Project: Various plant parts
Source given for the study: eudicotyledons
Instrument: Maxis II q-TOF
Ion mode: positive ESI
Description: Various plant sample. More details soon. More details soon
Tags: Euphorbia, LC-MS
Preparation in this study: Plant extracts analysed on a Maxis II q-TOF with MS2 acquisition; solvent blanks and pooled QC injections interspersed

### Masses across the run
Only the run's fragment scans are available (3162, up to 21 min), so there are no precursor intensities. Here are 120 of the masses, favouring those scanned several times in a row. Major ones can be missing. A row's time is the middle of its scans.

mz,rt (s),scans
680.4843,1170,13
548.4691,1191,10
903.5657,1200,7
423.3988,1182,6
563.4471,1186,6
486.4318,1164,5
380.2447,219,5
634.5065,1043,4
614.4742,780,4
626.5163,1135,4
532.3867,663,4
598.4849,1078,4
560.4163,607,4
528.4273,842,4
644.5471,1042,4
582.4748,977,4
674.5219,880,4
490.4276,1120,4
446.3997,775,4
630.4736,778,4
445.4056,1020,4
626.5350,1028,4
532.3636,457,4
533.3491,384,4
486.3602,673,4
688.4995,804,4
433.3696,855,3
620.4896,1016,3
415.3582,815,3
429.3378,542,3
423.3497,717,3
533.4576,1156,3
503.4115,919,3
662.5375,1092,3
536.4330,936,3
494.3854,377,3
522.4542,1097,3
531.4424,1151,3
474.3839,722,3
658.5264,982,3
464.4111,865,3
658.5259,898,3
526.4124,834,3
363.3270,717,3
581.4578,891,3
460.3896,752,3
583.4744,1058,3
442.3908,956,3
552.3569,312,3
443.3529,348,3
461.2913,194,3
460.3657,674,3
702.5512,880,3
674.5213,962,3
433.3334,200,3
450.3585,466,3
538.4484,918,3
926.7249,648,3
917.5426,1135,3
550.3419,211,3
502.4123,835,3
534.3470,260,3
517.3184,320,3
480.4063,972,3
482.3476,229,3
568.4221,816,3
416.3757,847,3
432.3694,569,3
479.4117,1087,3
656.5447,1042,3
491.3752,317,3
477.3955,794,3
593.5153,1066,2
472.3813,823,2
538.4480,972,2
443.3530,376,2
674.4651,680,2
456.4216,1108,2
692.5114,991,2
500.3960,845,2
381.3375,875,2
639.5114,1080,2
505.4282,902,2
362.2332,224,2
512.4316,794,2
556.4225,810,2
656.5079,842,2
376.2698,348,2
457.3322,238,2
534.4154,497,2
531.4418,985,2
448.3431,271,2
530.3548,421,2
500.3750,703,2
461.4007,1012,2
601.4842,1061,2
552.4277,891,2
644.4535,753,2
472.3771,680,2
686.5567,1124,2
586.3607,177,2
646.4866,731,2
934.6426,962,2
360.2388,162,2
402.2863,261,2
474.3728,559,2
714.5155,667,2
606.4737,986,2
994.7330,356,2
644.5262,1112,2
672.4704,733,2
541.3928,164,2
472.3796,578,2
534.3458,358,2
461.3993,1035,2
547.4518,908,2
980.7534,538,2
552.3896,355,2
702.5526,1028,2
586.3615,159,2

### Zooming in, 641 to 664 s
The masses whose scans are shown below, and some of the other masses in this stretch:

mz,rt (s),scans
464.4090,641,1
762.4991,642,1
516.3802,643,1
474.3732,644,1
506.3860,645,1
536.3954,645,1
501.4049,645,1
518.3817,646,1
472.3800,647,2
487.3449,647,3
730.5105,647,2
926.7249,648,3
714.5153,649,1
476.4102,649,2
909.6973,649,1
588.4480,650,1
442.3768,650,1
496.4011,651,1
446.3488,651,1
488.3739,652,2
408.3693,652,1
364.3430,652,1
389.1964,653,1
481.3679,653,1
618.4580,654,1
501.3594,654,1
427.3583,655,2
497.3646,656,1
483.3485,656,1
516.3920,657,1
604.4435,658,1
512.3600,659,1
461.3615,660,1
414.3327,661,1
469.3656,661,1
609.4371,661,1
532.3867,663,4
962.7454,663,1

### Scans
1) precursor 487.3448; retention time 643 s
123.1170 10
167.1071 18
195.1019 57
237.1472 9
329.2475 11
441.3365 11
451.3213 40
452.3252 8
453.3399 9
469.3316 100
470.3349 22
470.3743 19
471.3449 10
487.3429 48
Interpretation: Ion C30H47O5+, likely [M+H]+ of C30H46O5; structure open.
Peak formulas, by exact mass: 487.3429 = C30H47O5+ precursor; 469.3316 = C30H45O4+ (loss of H2O); 451.3213 = C30H43O3+ (loss of 2 H2O); 441.3365 = C29H45O3+ (loss of CH2O2); 329.2475 = C22H33O2+ (loss of C8H14O3); 195.1019 = C11H15O3+; 167.1071 = C10H15O2+

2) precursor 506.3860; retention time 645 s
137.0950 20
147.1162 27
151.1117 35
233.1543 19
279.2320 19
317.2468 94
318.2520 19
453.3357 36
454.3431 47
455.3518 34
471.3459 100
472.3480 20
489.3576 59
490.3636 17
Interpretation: Tentative composition C30H52NO5+.
Peak formulas, by exact mass: 489.3576 = C30H49O5+ (loss of NH3); 471.3459 = C30H47O4+ (loss of H2O + NH3); 454.3431 = C30H46O3+•; 453.3357 = C30H45O3+ (loss of 2 H2O + NH3); 317.2468 = C21H33O2+ (loss of C9H19NO3); 279.2320 = C18H31O2+; 233.1543 = C15H21O2+; 151.1117 = C10H15O+

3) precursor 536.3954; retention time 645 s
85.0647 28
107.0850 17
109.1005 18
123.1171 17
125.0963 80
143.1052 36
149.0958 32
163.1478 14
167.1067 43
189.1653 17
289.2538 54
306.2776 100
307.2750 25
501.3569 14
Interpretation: Tentative composition C31H54NO6+.
Peak formulas, by exact mass: 501.3569 = C31H49O5+ (loss of H2O + NH3); 289.2538 = C20H33O+; 189.1653 = C14H21+; 167.1067 = C10H15O2+; 149.0958 = C10H13O+; 125.0963 = C8H13O+; 107.0850 = C8H11+; 85.0647 = C5H9O+

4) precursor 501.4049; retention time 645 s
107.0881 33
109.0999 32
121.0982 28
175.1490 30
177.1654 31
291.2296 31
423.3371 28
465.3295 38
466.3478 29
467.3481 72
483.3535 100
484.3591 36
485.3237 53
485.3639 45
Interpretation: Tentative composition C31H53N2O3+. Another ion of the same compound would help confirm this.

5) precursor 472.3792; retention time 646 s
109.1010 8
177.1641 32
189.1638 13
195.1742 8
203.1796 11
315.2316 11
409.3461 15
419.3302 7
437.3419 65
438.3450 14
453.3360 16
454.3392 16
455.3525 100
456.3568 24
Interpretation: Composition C30H50NO3+; not identified further.
Peak formulas, by exact mass: 455.3525 = C30H47O3+ (loss of NH3); 437.3419 = C30H45O2+ (loss of H2O + NH3); 419.3302 = C30H43O+ (loss of 2 H2O + NH3); 409.3461 = C29H45O+ (loss of CH5NO2); 315.2316 = C21H31O2+ (loss of C9H19NO); 203.1796 = C15H23+; 195.1742 = C13H23O+; 189.1638 = C14H21+; 177.1641 = C13H21+; 109.1010 = C8H13+

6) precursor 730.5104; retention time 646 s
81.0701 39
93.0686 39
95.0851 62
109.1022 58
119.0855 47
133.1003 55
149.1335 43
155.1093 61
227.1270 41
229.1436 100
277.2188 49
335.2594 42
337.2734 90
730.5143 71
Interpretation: By mass alone: 119.0855 C9H11+, 109.1022 C8H13+, 81.0701 C6H9+.

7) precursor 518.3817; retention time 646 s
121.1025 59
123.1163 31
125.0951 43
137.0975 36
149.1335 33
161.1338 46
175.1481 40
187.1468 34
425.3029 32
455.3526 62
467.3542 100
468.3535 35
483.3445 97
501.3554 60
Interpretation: Mass differences fit NH3 to 501.3554, H2O + NH3 to 483.3445. By mass alone: 137.0975 C9H13O+. Ranked ion formulas (unconfirmed): C29H53NNaO5+, score 0.13.

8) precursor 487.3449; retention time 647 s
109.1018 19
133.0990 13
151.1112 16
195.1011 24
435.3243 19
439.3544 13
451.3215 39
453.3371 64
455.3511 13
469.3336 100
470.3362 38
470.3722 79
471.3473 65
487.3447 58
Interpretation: Tentative composition C30H47O5+.

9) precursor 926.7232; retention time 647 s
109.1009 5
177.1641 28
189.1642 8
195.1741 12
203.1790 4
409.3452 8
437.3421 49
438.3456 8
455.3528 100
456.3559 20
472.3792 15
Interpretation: Ion C60H96NO6+, likely [2M+NH4]+ of C30H46O3; structure open. Another ion of the same compound would help confirm this.
Peak formulas, by exact mass: 472.3792 = C30H50NO3+; 455.3528 = C30H47O3+; 437.3421 = C30H45O2+; 203.1790 = C15H23+; 195.1741 = C13H23O+; 189.1642 = C14H21+; 177.1641 = C13H21+; 109.1009 = C8H13+

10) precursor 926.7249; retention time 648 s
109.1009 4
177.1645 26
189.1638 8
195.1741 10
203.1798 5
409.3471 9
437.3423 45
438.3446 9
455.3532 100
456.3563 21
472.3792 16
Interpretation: Ion C60H96NO6+, likely [2M+NH4]+ of C30H46O3; structure open. Another ion of the same compound would help confirm this.
Peak formulas, by exact mass: 472.3792 = C30H50NO3+; 455.3532 = C30H47O3+; 437.3423 = C30H45O2+; 409.3471 = C29H45O+; 203.1798 = C15H23+; 195.1741 = C13H23O+; 189.1638 = C14H21+; 177.1645 = C13H21+; 109.1009 = C8H13+

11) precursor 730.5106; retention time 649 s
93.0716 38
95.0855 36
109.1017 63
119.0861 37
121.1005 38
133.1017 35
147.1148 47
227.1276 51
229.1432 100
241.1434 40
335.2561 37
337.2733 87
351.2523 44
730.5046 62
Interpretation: By mass alone: 119.0861 C9H11+, 109.1017 C8H13+, 95.0855 C7H11+.

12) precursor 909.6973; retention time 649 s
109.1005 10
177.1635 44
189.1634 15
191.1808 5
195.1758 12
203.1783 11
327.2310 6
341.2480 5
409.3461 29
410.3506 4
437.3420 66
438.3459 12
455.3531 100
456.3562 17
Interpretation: Appears at about the same time as scan 9, and the two masses fit one molecule, C30H46O3, as [2M+NH4]+ there and [2M+H]+ here. That would make the ion C60H93O6+.
Peak formulas, by exact mass: 455.3531 = C30H47O3+; 437.3420 = C30H45O2+; 409.3461 = C29H45O+; 341.2480 = C23H33O2+; 327.2310 = C22H31O2+; 195.1758 = C13H23O+; 191.1808 = C14H23+; 189.1634 = C14H21+; 177.1635 = C13H21+; 109.1005 = C8H13+

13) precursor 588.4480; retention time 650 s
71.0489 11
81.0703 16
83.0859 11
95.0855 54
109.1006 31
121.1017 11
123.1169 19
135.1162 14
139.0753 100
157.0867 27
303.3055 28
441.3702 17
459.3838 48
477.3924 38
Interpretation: By mass alone: 95.0855 C7H11+, 83.0859 C6H11+, 81.0703 C6H9+.

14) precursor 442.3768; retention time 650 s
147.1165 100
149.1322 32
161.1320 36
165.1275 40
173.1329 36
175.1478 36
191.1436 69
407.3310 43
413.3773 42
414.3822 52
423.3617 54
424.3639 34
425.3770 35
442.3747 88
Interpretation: Ion C30H49O2+, likely [M+H]+ of C30H48O2; structure open. Class: Prenol lipids. What was isolated is the M+1 isotope of that ion.

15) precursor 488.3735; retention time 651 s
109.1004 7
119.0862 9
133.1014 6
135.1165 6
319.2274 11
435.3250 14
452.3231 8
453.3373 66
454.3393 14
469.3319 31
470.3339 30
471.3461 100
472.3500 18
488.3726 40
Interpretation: Ion C30H50NO4+, likely [M+NH4]+ of C30H46O4; structure open.
Peak formulas, by exact mass: 488.3726 = C30H50NO4+ precursor; 471.3461 = C30H47O4+ (loss of NH3); 453.3373 = C30H45O3+ (loss of H2O + NH3); 435.3250 = C30H43O2+ (loss of 2 H2O + NH3); 319.2274 = C20H31O3+ (loss of C10H19NO); 119.0862 = C9H11+

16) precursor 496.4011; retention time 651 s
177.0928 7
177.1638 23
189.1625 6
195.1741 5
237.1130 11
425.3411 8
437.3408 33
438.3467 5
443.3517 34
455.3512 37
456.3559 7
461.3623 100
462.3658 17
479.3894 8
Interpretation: Tentative composition C29H54NO5+.
Peak formulas, by exact mass: 461.3623 = C29H49O4+ (loss of H2O + NH3); 443.3517 = C29H47O3+ (loss of 2 H2O + NH3); 425.3411 = C29H45O2+; 237.1130 = C13H17O4+; 195.1741 = C13H23O+; 177.1638 = C13H21+; 177.0928 = C11H13O2+

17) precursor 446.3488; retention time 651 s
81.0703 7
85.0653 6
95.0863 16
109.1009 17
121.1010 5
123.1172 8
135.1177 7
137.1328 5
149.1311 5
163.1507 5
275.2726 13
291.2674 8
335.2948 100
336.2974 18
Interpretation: Ion C24H48NO6+, likely [M+NH4]+ of C24H44O6; structure open.
Peak formulas, by exact mass: 335.2948 = C22H39O2+; 137.1328 = C10H17+; 109.1009 = C8H13+; 95.0863 = C7H11+; 85.0653 = C5H9O+; 81.0703 = C6H9+

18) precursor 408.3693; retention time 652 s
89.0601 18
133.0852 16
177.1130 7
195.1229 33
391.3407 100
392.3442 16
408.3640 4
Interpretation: [M+NH4]+ of C22H46O5; a weak lead is 2-[2-[2-(2-tetradecoxyethoxy)ethoxy]ethoxy]ethanol, CCCCCCCCCCCCCCOCCOCCOCCOCCO or something close to it. Class: Organooxygen compounds.
Peak formulas, by exact mass: 391.3407 = C22H47O5+ (loss of NH3); 195.1229 = C8H19O5+

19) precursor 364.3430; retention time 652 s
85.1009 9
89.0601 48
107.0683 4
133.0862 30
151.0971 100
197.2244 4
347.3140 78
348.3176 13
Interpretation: Ion C20H46NO4+, likely [M+NH4]+ of C20H42O4; structure open. Class: Organooxygen compounds. A better scan would help confirm this.
Chance of each structure for C20H42O4 [M+NH4]+: 2-[2-(2-tetradecoxyethoxy)ethoxy]ethanol, CCCCCCCCCCCCCCOCCOCCOCCO 0.43; none of these 0.57
Peak formulas, by exact mass: 151.0971 = C6H15O4+; 85.1009 = C6H13+

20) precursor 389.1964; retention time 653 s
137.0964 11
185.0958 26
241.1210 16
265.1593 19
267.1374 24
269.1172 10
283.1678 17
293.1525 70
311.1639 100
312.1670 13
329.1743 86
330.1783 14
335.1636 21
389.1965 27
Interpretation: Ion C22H29O6+, likely [M+H]+ of C22H28O6; structure open. Class: Prenol lipids.
Peak formulas, by exact mass: 389.1965 = C22H29O6+ precursor; 335.1636 = C22H23O3+ (loss of 3 H2O); 329.1743 = C20H25O4+ (loss of C2H4O2); 311.1639 = C20H23O3+ (loss of C2H6O3); 269.1172 = C17H17O3+ (loss of C5H12O3); 267.1374 = C18H19O2+ (loss of C4H10O4); 265.1593 = C19H21O+ (loss of C3H8O5); 185.0958 = C13H13O+; 137.0964 = C9H13O+

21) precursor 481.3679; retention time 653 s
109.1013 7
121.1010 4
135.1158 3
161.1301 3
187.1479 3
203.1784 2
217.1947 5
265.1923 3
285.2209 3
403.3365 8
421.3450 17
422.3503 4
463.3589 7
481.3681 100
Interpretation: Composition C32H49O3+; not identified further.
Peak formulas, by exact mass: 481.3681 = C32H49O3+ precursor; 463.3589 = C32H47O2+ (loss of H2O); 403.3365 = C30H43+ (loss of C2H6O3); 285.2209 = C20H29O+ (loss of C12H20O2); 217.1947 = C16H25+; 187.1479 = C14H19+; 109.1013 = C8H13+

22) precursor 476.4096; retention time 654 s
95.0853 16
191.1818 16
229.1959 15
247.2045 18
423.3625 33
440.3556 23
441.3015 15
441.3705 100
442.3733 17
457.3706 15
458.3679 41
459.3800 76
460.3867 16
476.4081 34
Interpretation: Composition C30H54NO3+; not identified further. A better scan would help confirm this.

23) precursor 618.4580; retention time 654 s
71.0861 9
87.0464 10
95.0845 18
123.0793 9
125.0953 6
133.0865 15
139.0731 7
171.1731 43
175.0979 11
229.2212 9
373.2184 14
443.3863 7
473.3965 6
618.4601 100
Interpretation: By mass alone: 71.0861 C5H11+.

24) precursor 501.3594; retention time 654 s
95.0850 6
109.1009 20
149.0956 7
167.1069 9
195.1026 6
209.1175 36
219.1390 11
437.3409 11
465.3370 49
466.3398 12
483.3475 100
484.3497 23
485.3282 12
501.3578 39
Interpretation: Composition C31H49O5+; not identified further.
Peak formulas, by exact mass: 501.3578 = C31H49O5+ precursor; 485.3282 = C30H45O5+ (loss of CH4); 483.3475 = C31H47O4+ (loss of H2O); 465.3370 = C31H45O3+ (loss of 2 H2O); 437.3409 = C30H45O2+ (loss of CH2O2 + H2O); 219.1390 = C14H19O2+; 209.1175 = C12H17O3+; 195.1026 = C11H15O3+; 167.1069 = C10H15O2+; 149.0956 = C10H13O+; 109.1009 = C8H13+; 95.0850 = C7H11+

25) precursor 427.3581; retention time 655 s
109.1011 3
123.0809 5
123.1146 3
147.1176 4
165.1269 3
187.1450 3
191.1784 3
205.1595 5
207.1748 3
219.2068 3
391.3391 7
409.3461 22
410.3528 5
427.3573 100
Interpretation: Composition C29H47O2+; not identified further.
Peak formulas, by exact mass: 427.3573 = C29H47O2+ precursor; 409.3461 = C29H45O+ (loss of H2O); 391.3391 = C29H43+ (loss of 2 H2O); 207.1748 = C14H23O+; 205.1595 = C14H21O+; 123.0809 = C8H11O+; 109.1011 = C8H13+

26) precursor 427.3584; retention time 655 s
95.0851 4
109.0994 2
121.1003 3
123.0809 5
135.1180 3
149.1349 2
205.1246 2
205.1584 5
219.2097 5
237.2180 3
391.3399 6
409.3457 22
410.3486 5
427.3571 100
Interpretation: Ion C29H47O2+, likely [M+H]+ of C29H46O2; structure open. A better scan would help confirm this.
Peak formulas, by exact mass: 427.3571 = C29H47O2+ precursor; 409.3457 = C29H45O+ (loss of H2O); 391.3399 = C29H43+ (loss of 2 H2O); 205.1584 = C14H21O+; 123.0809 = C8H11O+; 95.0851 = C7H11+

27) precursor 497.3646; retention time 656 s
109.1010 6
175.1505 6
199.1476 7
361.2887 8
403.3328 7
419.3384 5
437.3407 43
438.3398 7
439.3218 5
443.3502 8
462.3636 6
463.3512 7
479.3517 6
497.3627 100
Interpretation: Composition C32H49O4+; not identified further. A better scan would help confirm this.
Peak formulas, by exact mass: 497.3627 = C32H49O4+ precursor; 479.3517 = C32H47O3+ (loss of H2O); 439.3218 = C29H43O3+ (loss of C3H6O); 437.3407 = C30H45O2+ (loss of C2H4O2); 361.2887 = C27H37+ (loss of C5H12O4); 199.1476 = C15H19+; 109.1010 = C8H13+

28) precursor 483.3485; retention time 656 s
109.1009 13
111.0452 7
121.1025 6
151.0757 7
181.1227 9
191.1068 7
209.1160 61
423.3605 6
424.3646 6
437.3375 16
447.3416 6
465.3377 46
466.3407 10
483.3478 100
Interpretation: Tentative composition C31H47O4+.

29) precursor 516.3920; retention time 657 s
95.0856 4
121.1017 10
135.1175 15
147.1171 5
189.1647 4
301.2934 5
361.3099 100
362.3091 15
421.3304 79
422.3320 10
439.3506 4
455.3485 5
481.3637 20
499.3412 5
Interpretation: Not annotated.

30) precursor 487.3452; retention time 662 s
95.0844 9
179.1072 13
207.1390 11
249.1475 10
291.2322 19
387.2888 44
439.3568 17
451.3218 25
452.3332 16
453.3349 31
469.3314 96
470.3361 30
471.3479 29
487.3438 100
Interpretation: Tentative composition C30H47O5+.
Peak formulas, by exact mass: 487.3438 = C30H47O5+ precursor; 469.3314 = C30H45O4+ (loss of H2O); 452.3332 = C30H44O3+•; 451.3218 = C30H43O3+ (loss of 2 H2O); 387.2888 = C25H39O3+ (loss of C5H8O2); 291.2322 = C19H31O2+ (loss of C11H16O3); 207.1390 = C13H19O2+; 179.1072 = C11H15O2+

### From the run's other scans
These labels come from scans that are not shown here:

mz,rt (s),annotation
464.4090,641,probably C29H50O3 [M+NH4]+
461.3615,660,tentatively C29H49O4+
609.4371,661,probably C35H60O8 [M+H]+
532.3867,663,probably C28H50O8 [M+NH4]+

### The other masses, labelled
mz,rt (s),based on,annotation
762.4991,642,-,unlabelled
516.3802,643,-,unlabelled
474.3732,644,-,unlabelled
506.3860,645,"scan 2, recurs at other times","tentatively C30H52NO5+ (perhaps background, or a peak's tail)"
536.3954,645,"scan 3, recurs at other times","tentatively C31H54NO6+ (perhaps background, or a peak's tail)"
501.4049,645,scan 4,tentatively C31H53N2O3+
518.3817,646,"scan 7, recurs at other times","unlabelled (perhaps background, or a peak's tail)"
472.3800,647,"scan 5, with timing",probably [M+NH4]+ of the molecule that gives 926.7249 (C30H46O3)
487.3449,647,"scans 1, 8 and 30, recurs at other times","probably C30H46O5 [M+H]+ (perhaps background, or a peak's tail)"
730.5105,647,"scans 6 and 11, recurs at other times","unlabelled (perhaps background, or a peak's tail)"
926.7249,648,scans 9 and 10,probably C30H46O3 [2M+NH4]+
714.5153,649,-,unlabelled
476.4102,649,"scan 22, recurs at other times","probably C30H54NO3+ (perhaps background, or a peak's tail)"
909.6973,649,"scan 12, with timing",probably [2M+H]+ of the molecule that gives 926.7249 (C30H46O3)
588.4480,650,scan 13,unlabelled
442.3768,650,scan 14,perhaps an isotope peak of C30H49O2+
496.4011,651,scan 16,tentatively C29H54NO5+
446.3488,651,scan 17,probably C24H44O6 [M+NH4]+
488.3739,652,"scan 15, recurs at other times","probably C30H46O4 [M+NH4]+ (perhaps background, or a peak's tail)"
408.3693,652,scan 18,"tentatively 2-[2-[2-(2-tetradecoxyethoxy)ethoxy]ethoxy]ethanol or an isomer, C22H46O5 [M+NH4]+, usually a lab contaminant"
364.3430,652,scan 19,probably C20H42O4 [M+NH4]+
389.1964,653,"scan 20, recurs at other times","probably C22H28O6 [M+H]+ (perhaps background, or a peak's tail)"
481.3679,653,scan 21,C32H49O3+
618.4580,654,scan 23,unlabelled
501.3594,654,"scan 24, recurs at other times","C31H49O5+ (perhaps background, or a peak's tail)"
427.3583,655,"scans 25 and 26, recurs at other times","probably C29H46O2 [M+H]+ (perhaps background, or a peak's tail)"
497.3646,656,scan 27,probably C32H49O4+
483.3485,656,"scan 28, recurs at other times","tentatively C31H47O4+ (perhaps background, or a peak's tail)"
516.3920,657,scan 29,unlabelled
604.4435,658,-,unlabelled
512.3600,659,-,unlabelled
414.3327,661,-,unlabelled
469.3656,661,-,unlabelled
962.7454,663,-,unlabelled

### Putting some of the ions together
- At 648 s, 3 masses probably come from one molecule, C30H46O3: 926.7249 [2M+NH4]+, 472.3800 [M+NH4]+ and 909.6973 [2M+H]+.